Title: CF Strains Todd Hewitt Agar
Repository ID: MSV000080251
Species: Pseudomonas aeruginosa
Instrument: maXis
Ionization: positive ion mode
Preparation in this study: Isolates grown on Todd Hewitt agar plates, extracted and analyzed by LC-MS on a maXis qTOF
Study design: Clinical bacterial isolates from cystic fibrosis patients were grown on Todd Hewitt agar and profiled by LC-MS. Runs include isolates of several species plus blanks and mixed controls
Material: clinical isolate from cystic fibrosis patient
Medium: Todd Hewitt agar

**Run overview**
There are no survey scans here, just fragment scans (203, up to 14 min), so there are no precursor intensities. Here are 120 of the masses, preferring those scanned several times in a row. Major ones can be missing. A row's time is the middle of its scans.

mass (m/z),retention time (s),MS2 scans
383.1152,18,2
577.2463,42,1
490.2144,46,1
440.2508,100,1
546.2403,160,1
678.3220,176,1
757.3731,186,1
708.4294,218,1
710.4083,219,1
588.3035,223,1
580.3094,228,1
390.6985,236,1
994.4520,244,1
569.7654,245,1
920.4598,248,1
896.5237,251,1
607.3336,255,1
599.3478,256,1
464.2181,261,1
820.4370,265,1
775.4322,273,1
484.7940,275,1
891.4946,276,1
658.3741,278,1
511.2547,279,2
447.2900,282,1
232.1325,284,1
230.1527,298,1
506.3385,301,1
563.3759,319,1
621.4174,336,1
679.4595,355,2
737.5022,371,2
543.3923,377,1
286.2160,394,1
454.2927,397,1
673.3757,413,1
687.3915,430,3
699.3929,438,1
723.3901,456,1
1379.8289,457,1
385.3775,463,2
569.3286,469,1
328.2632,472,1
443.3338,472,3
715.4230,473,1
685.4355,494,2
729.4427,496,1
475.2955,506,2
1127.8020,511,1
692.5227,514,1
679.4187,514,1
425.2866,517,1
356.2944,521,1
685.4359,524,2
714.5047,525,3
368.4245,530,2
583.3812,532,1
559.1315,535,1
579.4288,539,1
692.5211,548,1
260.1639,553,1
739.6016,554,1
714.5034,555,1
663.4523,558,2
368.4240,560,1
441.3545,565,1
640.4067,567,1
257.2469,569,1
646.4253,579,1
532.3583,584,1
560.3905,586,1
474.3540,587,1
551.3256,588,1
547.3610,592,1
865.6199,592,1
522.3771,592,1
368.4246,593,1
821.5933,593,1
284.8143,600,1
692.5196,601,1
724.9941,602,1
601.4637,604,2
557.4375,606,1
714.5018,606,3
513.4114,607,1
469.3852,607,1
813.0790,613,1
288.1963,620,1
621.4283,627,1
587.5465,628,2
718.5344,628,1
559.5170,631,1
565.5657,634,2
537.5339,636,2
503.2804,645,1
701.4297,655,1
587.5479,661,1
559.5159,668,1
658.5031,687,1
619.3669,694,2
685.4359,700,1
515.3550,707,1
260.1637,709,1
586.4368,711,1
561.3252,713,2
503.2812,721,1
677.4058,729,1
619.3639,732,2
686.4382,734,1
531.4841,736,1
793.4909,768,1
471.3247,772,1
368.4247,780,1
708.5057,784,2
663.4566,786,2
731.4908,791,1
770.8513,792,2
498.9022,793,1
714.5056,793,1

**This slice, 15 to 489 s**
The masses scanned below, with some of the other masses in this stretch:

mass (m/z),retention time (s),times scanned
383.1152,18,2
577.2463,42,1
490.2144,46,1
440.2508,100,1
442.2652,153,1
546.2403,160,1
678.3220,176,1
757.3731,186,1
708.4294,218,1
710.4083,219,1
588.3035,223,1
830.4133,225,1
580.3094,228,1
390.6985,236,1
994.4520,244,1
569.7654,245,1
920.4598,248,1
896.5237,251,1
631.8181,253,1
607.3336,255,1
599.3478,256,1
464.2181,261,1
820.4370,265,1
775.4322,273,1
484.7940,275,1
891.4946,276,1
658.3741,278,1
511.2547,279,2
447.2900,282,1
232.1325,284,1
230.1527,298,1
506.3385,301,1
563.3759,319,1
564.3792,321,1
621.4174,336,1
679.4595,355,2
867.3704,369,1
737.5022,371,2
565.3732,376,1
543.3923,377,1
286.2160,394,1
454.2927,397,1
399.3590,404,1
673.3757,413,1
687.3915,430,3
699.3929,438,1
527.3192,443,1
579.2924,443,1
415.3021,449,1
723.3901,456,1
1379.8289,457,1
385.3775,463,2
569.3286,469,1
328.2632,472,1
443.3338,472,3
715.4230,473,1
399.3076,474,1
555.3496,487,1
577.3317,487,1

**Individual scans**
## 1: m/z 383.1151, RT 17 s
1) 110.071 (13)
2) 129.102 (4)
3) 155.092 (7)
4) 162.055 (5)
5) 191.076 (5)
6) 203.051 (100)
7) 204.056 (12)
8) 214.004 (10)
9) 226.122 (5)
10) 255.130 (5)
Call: Ion formula C12H24NaO12+; adduct and structure open. Estimated probability 0.92. Class: Fatty Acyls.
Assigned peaks:
- 203.051: C6H12NaO6+

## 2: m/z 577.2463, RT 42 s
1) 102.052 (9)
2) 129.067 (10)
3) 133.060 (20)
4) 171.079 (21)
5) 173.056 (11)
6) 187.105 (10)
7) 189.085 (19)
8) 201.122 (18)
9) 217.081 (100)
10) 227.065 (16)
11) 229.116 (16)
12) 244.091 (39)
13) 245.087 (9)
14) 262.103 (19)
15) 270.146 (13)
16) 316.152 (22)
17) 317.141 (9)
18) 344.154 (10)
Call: C22H37N6O12+; most likely C22H36N6O12 as [M+H]+. No structure assigned. A better scan would help confirm this. Estimated probability 0.86.
Assigned peaks:
- 262.103: C9H16N3O6+
- 244.091: C9H14N3O5+
- 229.116: C10H17N2O4+
- 201.122: C9H17N2O3+
- 133.060: C4H9N2O3+
- 129.067: C5H9N2O2+

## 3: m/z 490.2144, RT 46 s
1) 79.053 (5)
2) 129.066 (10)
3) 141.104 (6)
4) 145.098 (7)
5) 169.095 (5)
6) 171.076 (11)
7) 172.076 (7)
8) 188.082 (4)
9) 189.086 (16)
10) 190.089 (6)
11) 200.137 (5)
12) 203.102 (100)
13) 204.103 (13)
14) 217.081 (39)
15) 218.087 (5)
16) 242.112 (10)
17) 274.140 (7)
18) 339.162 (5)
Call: Ion formula probably C19H32N5O10+. Estimated probability 0.69.
Assigned peaks:
- 339.162: C14H27O9+
- 242.112: C10H16N3O4+
- 218.087: C6H12N5O4+
- 217.081: C8H13N2O5+
- 203.102: C8H15N2O4+
- 200.137: C9H18N3O2+
- 189.086: C7H13N2O4+
- 172.076: C11H10NO+
- 171.076: C7H11N2O3+
- 129.066: C5H9N2O2+
- 79.053: C6H7+

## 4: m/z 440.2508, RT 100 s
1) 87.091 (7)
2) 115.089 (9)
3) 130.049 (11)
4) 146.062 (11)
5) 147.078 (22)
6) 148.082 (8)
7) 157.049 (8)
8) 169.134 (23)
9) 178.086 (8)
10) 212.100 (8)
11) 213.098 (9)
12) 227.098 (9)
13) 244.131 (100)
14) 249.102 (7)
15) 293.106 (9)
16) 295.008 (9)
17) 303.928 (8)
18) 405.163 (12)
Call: By mass alone: 169.134 C9H17N2O+, 87.091 C4H11N2+. Formula: undetermined. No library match.

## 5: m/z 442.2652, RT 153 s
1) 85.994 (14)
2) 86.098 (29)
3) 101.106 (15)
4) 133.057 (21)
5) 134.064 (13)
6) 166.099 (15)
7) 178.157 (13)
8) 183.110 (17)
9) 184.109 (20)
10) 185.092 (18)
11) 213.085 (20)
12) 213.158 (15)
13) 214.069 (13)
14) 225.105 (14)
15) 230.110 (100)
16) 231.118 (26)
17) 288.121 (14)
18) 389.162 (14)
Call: Ion formula probably C20H36N5O6+. This spectrum alone may not be enough to confirm it. Estimated probability 0.66.
Assigned peaks:
- 214.069: C9H12NO5+
- 213.158: C11H21N2O2+
- 185.092: C8H13N2O3+
- 178.157: C12H20N+
- 101.106: C5H13N2+

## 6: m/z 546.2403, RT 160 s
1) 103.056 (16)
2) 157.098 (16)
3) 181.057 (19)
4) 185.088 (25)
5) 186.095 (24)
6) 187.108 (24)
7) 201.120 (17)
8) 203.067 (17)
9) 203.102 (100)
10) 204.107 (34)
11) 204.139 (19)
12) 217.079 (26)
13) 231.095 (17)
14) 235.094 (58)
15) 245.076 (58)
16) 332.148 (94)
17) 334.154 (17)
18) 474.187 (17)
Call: C22H36N5O11+; most likely C22H35N5O11 as [M+H]+. No structure assigned. A better scan would help confirm this. Estimated probability 0.87.
Possible structures for C22H35N5O11 [M+H]+ (probability):
- CC(C)C(NC(=O)C(N)CC(=O)O)C(=O)N1CCCC1C(=O)NC(CO)C(=O)NC(CCC(=O)O)C(=O)O (in silico) 17%
- none of these 83%
Assigned peaks:
- 332.148: C18H22NO5+
- 245.076: C9H13N2O6+
- 204.139: C13H18NO+
- 203.102: C8H15N2O4+
- 203.067: C7H11N2O5+
- 187.108: C8H15N2O3+
- 157.098: C7H13N2O2+

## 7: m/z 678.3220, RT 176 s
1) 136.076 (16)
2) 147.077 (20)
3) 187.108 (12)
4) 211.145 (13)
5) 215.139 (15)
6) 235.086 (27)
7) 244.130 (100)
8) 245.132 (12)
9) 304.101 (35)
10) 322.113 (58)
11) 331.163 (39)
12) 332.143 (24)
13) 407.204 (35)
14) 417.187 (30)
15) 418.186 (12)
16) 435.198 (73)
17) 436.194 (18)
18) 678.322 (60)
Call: Ion formula probably C29H44N9O10+. Estimated probability 0.61.
Assigned peaks:
- 678.322: precursor
- 235.086: C15H11N2O+
- 215.139: C10H19N2O3+
- 187.108: C8H15N2O3+
- 147.077: C5H11N2O3+
- 136.076: C8H10NO+

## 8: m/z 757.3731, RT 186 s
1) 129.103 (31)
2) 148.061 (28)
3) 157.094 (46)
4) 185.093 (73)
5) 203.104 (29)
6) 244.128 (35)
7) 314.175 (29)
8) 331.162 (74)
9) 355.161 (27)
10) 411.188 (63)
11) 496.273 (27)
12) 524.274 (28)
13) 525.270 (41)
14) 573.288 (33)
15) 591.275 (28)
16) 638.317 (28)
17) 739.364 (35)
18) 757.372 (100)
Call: Mass differences fit H2O to 739.364. By mass alone: 129.103 C6H13N2O+. Formula candidates: C32H53N8O13+ 0.26. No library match.

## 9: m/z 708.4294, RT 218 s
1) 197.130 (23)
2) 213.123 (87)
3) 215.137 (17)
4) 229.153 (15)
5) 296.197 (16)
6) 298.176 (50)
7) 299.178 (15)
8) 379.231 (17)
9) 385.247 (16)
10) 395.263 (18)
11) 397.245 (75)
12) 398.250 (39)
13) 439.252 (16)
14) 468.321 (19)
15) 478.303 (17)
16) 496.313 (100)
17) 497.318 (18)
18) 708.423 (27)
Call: Likely CC(C)C(NC(=O)C(NC(=O)C1CCCN1C(=O)C(N)C(C)O)C(C)C)C(=O)NC(C(=O)N1CCCC1C(=O)N1CCCC1C(=O)O)C(C)C or a close isomer (C34H57N7O9, [M+H]+). Estimated probability 0.75. Class: Polypeptides.
Assigned peaks:
- 708.423: precursor
- 385.247: C23H33N2O3+
- 229.153: C11H21N2O3+
- 213.123: C10H17N2O3+
- 197.130: C15H17+

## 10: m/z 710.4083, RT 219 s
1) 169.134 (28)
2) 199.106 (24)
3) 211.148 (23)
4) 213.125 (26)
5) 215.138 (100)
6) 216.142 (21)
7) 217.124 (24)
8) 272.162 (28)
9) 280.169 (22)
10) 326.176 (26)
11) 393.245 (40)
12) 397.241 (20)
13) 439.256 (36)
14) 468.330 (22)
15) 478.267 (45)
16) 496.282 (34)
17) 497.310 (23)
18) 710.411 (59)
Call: Ion formula probably C33H56N7O10+. Estimated probability 0.60.
Possible structures for C33H55N7O10 [M+H]+ (probability):
- CC(C)CC(NC(=O)C(NC(=O)C1CCCN1C(=O)C(N)CCC(=O)O)C(C)C)C(=O)NCC(=O)N1CCCC1C(=O)NC(C(=O)O)C(C)C 25%
- none of these 75%
Assigned peaks:
- 710.411: precursor
- 280.169: C19H22NO+
- 215.138: C10H19N2O3+
- 211.148: C16H19+
- 169.134: C9H17N2O+

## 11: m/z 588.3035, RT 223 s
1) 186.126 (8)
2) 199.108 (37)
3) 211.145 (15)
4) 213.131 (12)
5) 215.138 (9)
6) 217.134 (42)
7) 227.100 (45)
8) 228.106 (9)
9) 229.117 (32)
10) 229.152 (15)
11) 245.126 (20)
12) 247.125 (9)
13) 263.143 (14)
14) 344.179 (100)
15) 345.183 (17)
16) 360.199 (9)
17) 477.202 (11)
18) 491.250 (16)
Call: C29H42N5O8+; most likely C29H41N5O8 as [M+H]+. No structure assigned. Estimated probability 0.95. Class: Polypeptides.
Possible structures for C29H41N5O8 [M+H]+ (probability):
- CC(C)C(NC(=O)C(CCC(=O)O)NC(=O)C1CCCN1C(=O)C(Cc1ccccc1)NC(=O)C1CCCN1)C(=O)O (in silico) 18%
- CC(C)C(NC(=O)C(CCC(=O)O)NC(=O)C1CCCN1C(=O)C1CCCN1C(=O)C(N)Cc1ccccc1)C(=O)O (in silico) 3%
- none of these 79%
Assigned peaks:
- 491.250: C24H35N4O7+
- 477.202: C27H29N2O6+
- 263.143: C19H19O+
- 229.117: C10H17N2O4+
- 217.134: C13H17N2O+
- 215.138: C10H19N2O3+
- 211.145: C11H19N2O2+
- 199.108: C9H15N2O3+
- 186.126: C13H16N+

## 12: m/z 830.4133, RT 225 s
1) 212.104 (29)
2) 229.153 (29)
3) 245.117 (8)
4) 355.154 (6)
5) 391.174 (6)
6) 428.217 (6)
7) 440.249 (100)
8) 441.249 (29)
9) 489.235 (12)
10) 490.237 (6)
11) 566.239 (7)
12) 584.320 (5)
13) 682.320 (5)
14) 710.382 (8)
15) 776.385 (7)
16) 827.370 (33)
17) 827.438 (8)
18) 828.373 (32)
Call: C36H60N7O15+; most likely C36H59N7O15 as [M+H]+. No structure assigned. A better scan would help confirm this. Estimated probability 0.76.
Assigned peaks:
- 776.385: C36H54N7O12+
- 245.117: C15H17O3+
- 229.153: C11H21N2O3+

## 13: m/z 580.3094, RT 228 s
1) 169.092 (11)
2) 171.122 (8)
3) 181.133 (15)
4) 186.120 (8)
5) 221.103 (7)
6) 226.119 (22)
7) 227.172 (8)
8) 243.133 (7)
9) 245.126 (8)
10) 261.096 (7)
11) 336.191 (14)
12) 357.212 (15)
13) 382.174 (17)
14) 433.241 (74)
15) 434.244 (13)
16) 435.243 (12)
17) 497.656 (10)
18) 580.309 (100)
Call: Ion formula probably C29H43N5NaO6+. Estimated probability 0.58.
Assigned peaks:
- 580.309: precursor
- 227.172: C10H24N2NaO2+
- 186.120: C6H17N3NaO2+
- 181.133: C10H17N2O+
- 171.122: C5H16N4NaO+

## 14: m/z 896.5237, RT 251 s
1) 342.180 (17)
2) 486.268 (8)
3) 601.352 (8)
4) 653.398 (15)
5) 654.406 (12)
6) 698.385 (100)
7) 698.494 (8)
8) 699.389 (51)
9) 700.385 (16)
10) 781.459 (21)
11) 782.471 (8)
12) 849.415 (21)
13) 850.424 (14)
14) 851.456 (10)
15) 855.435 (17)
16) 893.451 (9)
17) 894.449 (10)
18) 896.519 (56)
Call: Ion formula probably C45H70N9O10+. Another ion of the same compound would help confirm this. Estimated probability 0.59.
Assigned peaks:
- 896.519: precursor
- 851.456: C43H63N8O10+

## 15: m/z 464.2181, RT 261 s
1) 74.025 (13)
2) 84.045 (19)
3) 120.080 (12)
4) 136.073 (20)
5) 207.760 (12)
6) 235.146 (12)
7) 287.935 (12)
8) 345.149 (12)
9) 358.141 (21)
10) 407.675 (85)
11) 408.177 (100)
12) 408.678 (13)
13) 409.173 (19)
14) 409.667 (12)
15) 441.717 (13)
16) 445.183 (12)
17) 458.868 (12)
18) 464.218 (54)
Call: By mass alone: 84.045 C4H6NO+, 74.025 C2H4NO2+. Often a marker: 84.045 (glutamate or glutamine fragment); isomers are possible. Formula: undetermined. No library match.

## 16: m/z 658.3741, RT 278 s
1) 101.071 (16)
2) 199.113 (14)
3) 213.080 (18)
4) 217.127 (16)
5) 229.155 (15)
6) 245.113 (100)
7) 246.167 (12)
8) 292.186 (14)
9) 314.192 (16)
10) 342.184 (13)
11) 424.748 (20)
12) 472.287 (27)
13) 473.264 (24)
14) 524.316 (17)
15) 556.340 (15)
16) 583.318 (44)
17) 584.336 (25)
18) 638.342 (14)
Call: By mass alone: 101.071 C4H9N2O+. Formula: undetermined. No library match.

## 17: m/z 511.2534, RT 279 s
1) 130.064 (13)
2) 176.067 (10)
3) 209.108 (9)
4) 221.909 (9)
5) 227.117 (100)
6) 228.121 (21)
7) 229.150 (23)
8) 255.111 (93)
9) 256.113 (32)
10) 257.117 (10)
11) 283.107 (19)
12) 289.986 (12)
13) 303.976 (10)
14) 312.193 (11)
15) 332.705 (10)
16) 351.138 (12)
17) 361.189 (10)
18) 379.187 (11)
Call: C27H35N4O6+; most likely C27H34N4O6 as [M+H]+. No structure assigned. A better scan would help confirm this. Estimated probability 0.87.
Assigned peaks:
- 351.138: C25H19O2+
- 283.107: C16H15N2O3+
- 255.111: C15H15N2O2+
- 227.117: C14H15N2O+
- 209.108: C14H13N2+
- 176.067: C5H10N3O4+
- 130.064: C9H8N+

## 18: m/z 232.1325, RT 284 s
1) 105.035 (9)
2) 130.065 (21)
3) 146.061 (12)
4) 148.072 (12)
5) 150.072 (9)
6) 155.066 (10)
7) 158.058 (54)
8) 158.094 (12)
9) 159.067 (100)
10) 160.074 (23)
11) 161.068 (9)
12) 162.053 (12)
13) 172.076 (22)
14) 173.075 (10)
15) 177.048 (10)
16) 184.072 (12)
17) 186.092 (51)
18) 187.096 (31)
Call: Ion formula C14H18NO2+; adduct and structure open. Estimated probability 0.96.
Assigned peaks:
- 186.092: C12H12NO+
- 172.076: C11H10NO+
- 160.074: C10H10NO+
- 158.058: C10H8NO+
- 146.061: C9H8NO+
- 130.065: C9H8N+

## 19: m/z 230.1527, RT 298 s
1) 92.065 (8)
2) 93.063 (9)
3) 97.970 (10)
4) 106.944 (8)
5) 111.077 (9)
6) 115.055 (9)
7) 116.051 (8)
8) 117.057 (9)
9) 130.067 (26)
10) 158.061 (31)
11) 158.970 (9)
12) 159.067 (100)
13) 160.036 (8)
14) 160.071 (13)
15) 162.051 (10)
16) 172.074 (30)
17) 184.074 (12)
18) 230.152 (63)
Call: C15H20NO+; most likely C15H19NO as [M+H]+. No structure assigned. Estimated probability 0.86. Class: Quinolines and derivatives.
Possible structures for C15H19NO [M+H]+ (probability):
- 2-(2,3-dimethylbutyl)quinoline-4-one, CC(C)C(C)Cc1cc(=O)c2ccccc2[nH]1 12%
- 2-hexyl-1H-quinolin-4-one, CCCCCCc1cc(=O)c2ccccc2[nH]1 (in silico) 8%
- none of these 80%
Assigned peaks:
- 230.152: precursor
- 172.074: C11H10NO+
- 115.055: C9H7+

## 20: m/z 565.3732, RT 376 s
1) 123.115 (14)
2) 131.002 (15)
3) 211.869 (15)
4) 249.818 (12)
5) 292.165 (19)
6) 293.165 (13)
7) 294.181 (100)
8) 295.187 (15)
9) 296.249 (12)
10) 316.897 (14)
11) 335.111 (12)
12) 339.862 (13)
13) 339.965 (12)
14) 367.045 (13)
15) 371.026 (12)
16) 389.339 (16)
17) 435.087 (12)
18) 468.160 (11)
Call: Ion formula probably C36H50N2NaO2+. Another ion of the same compound would help confirm this.

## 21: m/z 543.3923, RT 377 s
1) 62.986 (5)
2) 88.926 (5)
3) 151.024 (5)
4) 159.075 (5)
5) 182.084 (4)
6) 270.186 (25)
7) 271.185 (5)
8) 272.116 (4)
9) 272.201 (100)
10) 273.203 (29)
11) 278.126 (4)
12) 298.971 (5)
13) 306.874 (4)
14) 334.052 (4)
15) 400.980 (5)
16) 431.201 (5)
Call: Ion formula probably C36H51N2O2+. A better scan would help confirm this. Estimated probability 0.81.
Assigned peaks:
- 272.201: C18H26NO+
- 270.186: C18H24NO+

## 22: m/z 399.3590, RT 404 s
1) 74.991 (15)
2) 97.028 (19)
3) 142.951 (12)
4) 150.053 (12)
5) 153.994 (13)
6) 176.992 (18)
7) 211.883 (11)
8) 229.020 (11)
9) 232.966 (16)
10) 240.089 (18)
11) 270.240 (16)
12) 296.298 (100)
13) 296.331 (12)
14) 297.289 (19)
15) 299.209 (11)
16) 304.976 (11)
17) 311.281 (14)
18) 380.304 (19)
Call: C23H47N2O3+; most likely C23H46N2O3 as [M+H]+. No structure assigned.

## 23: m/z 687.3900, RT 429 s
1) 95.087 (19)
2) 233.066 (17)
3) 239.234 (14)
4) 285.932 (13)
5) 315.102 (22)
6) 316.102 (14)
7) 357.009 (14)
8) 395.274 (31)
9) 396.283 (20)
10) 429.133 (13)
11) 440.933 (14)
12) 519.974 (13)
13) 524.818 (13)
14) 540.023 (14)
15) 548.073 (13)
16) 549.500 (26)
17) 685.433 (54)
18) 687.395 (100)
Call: Ion formula probably C33H60NaO13+. A better scan would help confirm this. Much of the strong signal is not assigned to this ion.

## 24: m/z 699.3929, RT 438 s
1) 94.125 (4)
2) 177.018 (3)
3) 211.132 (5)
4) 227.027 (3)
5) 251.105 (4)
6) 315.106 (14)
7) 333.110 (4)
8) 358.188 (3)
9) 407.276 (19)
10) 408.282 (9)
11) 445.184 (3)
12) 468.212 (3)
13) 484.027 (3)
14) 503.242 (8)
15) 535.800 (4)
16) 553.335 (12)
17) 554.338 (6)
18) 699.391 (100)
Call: C34H60NaO13+; most likely C34H60O13 as [M+Na]+. No structure assigned. Estimated probability 0.92. Class: Fatty Acyls. A better scan would help confirm this.
Possible structures for C34H60O13 [M+Na]+ (probability):
- CCCCCCCC=CC(CC(=O)O)OC(=O)CC(CCCCCCC)OC1OC(C)C(O)C(O)C1OC1OC(C)C(O)C(O)C1O (in silico) 11%
- none of these 89%
Assigned peaks:
- 699.391: precursor
- 503.242: C22H40NaO11+
- 211.132: C12H19O3+
- 177.018: C9H5O4+

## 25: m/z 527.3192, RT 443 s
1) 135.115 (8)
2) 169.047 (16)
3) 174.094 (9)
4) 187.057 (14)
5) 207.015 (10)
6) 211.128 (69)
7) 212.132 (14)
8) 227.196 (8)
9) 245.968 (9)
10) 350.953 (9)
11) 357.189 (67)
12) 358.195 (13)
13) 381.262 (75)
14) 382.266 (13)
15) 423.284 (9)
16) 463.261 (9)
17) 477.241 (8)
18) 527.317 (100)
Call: Likely Rha-C10-C10, CCCCCCCC(CC(=O)O)OC(=O)CC(CCCCCCC)OC1OC(C)C(O)C(O)C1O or a close isomer (C26H48O9, [M+Na]+). Estimated probability 0.75.
Possible structures for C26H48O9 [M+Na]+ (probability):
- Rha-C10-C10, CCCCCCCC(CC(=O)O)OC(=O)CC(CCCCCCC)OC1OC(C)C(O)C(O)C1O 43%
- CC1OC(OCCCCCCCCCC(=O)OCCCCCCCCCC(=O)O)C(O)C(O)C1O 9%
- CCCCCCCCC(OC(=O)CC(CCCCCCC)OC1OC(C)C(O)C(O)C1O)C(=O)O 4%
- CCCCCCCCC(OC1OC(C)C(O)C(O)C1O)C(=O)C(C(=O)O)C(O)CCCCCCC 3%
- none of these 41%
Assigned peaks:
- 527.317: precursor
- 211.128: C10H20NaO3+
- 187.057: C6H12NaO5+
- 169.047: C6H10NaO4+
- 135.115: C10H15+

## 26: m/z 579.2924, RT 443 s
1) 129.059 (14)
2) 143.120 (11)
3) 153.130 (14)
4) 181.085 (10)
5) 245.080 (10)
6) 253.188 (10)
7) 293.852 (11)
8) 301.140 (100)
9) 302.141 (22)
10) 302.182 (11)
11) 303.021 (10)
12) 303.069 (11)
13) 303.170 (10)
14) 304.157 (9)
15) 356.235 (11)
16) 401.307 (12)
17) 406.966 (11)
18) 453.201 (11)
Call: Ion formula probably C32H44NaO8+. Estimated probability 0.58.
Assigned peaks:
- 401.307: C26H41O3+
- 303.170: C20H24NaO+
- 245.080: C14H13O4+
- 181.085: C10H13O3+

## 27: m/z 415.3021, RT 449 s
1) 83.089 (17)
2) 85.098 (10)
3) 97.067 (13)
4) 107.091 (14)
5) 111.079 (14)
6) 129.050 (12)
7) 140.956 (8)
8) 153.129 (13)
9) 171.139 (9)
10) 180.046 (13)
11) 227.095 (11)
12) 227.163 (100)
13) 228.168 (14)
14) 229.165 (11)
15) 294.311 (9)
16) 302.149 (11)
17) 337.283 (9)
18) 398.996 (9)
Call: Ion formula probably C23H43O6+. A better scan would help confirm this. Much of the strong signal is not assigned to this ion.

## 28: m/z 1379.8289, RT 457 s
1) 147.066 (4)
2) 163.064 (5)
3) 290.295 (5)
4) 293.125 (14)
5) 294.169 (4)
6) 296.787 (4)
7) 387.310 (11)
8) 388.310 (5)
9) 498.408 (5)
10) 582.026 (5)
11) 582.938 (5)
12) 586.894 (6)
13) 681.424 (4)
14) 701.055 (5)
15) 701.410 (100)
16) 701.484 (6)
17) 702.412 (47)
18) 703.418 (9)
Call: Ion formula probably C68H124NaO26+. Another ion of the same compound would help confirm this. Much of the strong signal is not assigned to this ion.

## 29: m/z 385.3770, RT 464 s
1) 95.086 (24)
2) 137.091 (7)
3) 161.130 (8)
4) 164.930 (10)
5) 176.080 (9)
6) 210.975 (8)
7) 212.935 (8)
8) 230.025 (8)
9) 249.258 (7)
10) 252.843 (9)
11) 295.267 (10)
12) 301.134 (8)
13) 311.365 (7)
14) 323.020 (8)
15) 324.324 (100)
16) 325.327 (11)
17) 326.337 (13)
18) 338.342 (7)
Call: Ion formula probably C23H49N2O2+. A better scan would help confirm this. Estimated probability 0.66.
Assigned peaks:
- 338.342: C22H44NO+
- 324.324: C21H42NO+
- 311.365: C22H47+
- 95.086: C7H11+

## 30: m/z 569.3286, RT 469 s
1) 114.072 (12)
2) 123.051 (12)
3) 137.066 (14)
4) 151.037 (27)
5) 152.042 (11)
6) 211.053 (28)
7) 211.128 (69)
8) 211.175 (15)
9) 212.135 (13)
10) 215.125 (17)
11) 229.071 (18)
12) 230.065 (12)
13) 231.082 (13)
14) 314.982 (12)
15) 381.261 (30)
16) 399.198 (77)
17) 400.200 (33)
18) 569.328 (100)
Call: Ion formula probably C28H50NaO10+. Estimated probability 0.58.
Assigned peaks:
- 569.328: precursor
- 231.082: C8H16NaO6+
- 229.071: C10H13O6+
- 215.125: C9H20NaO4+
- 211.128: C10H20NaO3+
- 151.037: C6H8NaO3+

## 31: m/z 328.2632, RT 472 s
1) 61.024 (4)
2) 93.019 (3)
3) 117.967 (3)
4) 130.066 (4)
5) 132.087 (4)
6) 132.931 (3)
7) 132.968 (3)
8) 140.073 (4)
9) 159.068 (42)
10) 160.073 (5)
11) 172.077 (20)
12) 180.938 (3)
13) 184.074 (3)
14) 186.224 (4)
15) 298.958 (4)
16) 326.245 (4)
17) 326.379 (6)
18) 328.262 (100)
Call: Ion formula C22H34NO+; adduct and structure open. Estimated probability 0.94. Class: Quinolines and derivatives.
Possible structures for C22H33NO [M+H]+ (probability):
- 2-Tridecyl-1H-quinolin-4-one, CCCCCCCCCCCCCc1cc(=O)c2ccccc2[nH]1 32%
- 2-dodecyl-1-methylquinolin-4-one, CCCCCCCCCCCCc1cc(=O)c2ccccc2n1C 6%
- none of these 62%

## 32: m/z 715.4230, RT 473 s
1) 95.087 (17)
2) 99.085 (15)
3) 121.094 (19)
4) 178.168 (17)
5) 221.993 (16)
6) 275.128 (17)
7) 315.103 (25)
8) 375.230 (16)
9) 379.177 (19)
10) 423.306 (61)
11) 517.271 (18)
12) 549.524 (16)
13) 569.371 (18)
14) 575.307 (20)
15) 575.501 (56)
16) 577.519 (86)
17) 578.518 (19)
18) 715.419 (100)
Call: By mass alone: 95.087 C7H11+. Formula: undetermined. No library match.

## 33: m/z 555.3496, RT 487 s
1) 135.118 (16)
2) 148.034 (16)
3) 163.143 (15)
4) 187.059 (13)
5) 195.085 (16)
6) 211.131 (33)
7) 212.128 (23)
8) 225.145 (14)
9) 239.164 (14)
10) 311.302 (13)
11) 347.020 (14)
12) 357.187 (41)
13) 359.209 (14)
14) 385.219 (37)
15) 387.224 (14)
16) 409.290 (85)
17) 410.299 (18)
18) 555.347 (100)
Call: Ion formula probably C28H52NaO9+. A better scan would help confirm this.

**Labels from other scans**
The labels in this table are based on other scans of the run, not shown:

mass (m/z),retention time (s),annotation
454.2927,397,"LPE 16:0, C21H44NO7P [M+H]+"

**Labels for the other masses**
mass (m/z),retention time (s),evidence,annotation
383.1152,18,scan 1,C12H24NaO12+
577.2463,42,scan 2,probably C22H36N6O12 [M+H]+
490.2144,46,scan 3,tentatively C19H32N5O10+
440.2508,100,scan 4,unknown
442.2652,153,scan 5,tentatively C20H36N5O6+
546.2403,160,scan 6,probably C22H35N5O11 [M+H]+
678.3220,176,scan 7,tentatively C29H44N9O10+
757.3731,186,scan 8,unknown
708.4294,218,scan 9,"likely CC(C)C(NC(=O)C(NC(=O)C1CCCN1C(=O)C(N)C(C)O)C(C)C)C(=O)NC(C(=O)N1CCCC1C(=O)N1CCCC1C(=O)O)C(C)C or an isomer, C34H57N7O9 [M+H]+"
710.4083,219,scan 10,tentatively C33H56N7O10+
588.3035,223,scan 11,probably C29H41N5O8 [M+H]+
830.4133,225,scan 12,probably C36H59N7O15 [M+H]+
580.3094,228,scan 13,tentatively C29H43N5NaO6+
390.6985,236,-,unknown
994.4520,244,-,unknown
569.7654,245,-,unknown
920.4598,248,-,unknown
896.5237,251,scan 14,tentatively C45H70N9O10+
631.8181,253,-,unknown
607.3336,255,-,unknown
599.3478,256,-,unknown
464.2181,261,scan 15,unknown
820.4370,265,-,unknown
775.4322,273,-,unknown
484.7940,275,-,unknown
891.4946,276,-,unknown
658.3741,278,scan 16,unknown
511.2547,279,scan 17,probably C27H34N4O6 [M+H]+
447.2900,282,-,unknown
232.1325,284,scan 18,C14H18NO2+
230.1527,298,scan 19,probably C15H19NO [M+H]+
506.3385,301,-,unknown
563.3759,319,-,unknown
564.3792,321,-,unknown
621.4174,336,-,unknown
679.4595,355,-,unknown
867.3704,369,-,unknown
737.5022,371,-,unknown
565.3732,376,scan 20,tentatively C36H50N2NaO2+
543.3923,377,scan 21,tentatively C36H51N2O2+
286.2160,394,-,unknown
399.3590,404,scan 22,probably C23H46N2O3 [M+H]+
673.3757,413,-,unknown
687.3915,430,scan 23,tentatively C33H60NaO13+ (the spectrum may be mixed)
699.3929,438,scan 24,probably C34H60O13 [M+Na]+
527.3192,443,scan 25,"likely Rha-C10-C10 or an isomer, C26H48O9 [M+Na]+"
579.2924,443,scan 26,tentatively C32H44NaO8+
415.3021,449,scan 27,tentatively C23H43O6+ (the spectrum may be mixed)
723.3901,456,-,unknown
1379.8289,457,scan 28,tentatively C68H124NaO26+ (the spectrum may be mixed)
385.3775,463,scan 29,tentatively C23H49N2O2+
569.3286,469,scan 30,tentatively C28H50NaO10+
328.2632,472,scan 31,C22H34NO+
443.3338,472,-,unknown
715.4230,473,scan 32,unknown
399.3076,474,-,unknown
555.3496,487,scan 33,tentatively C28H52NaO9+
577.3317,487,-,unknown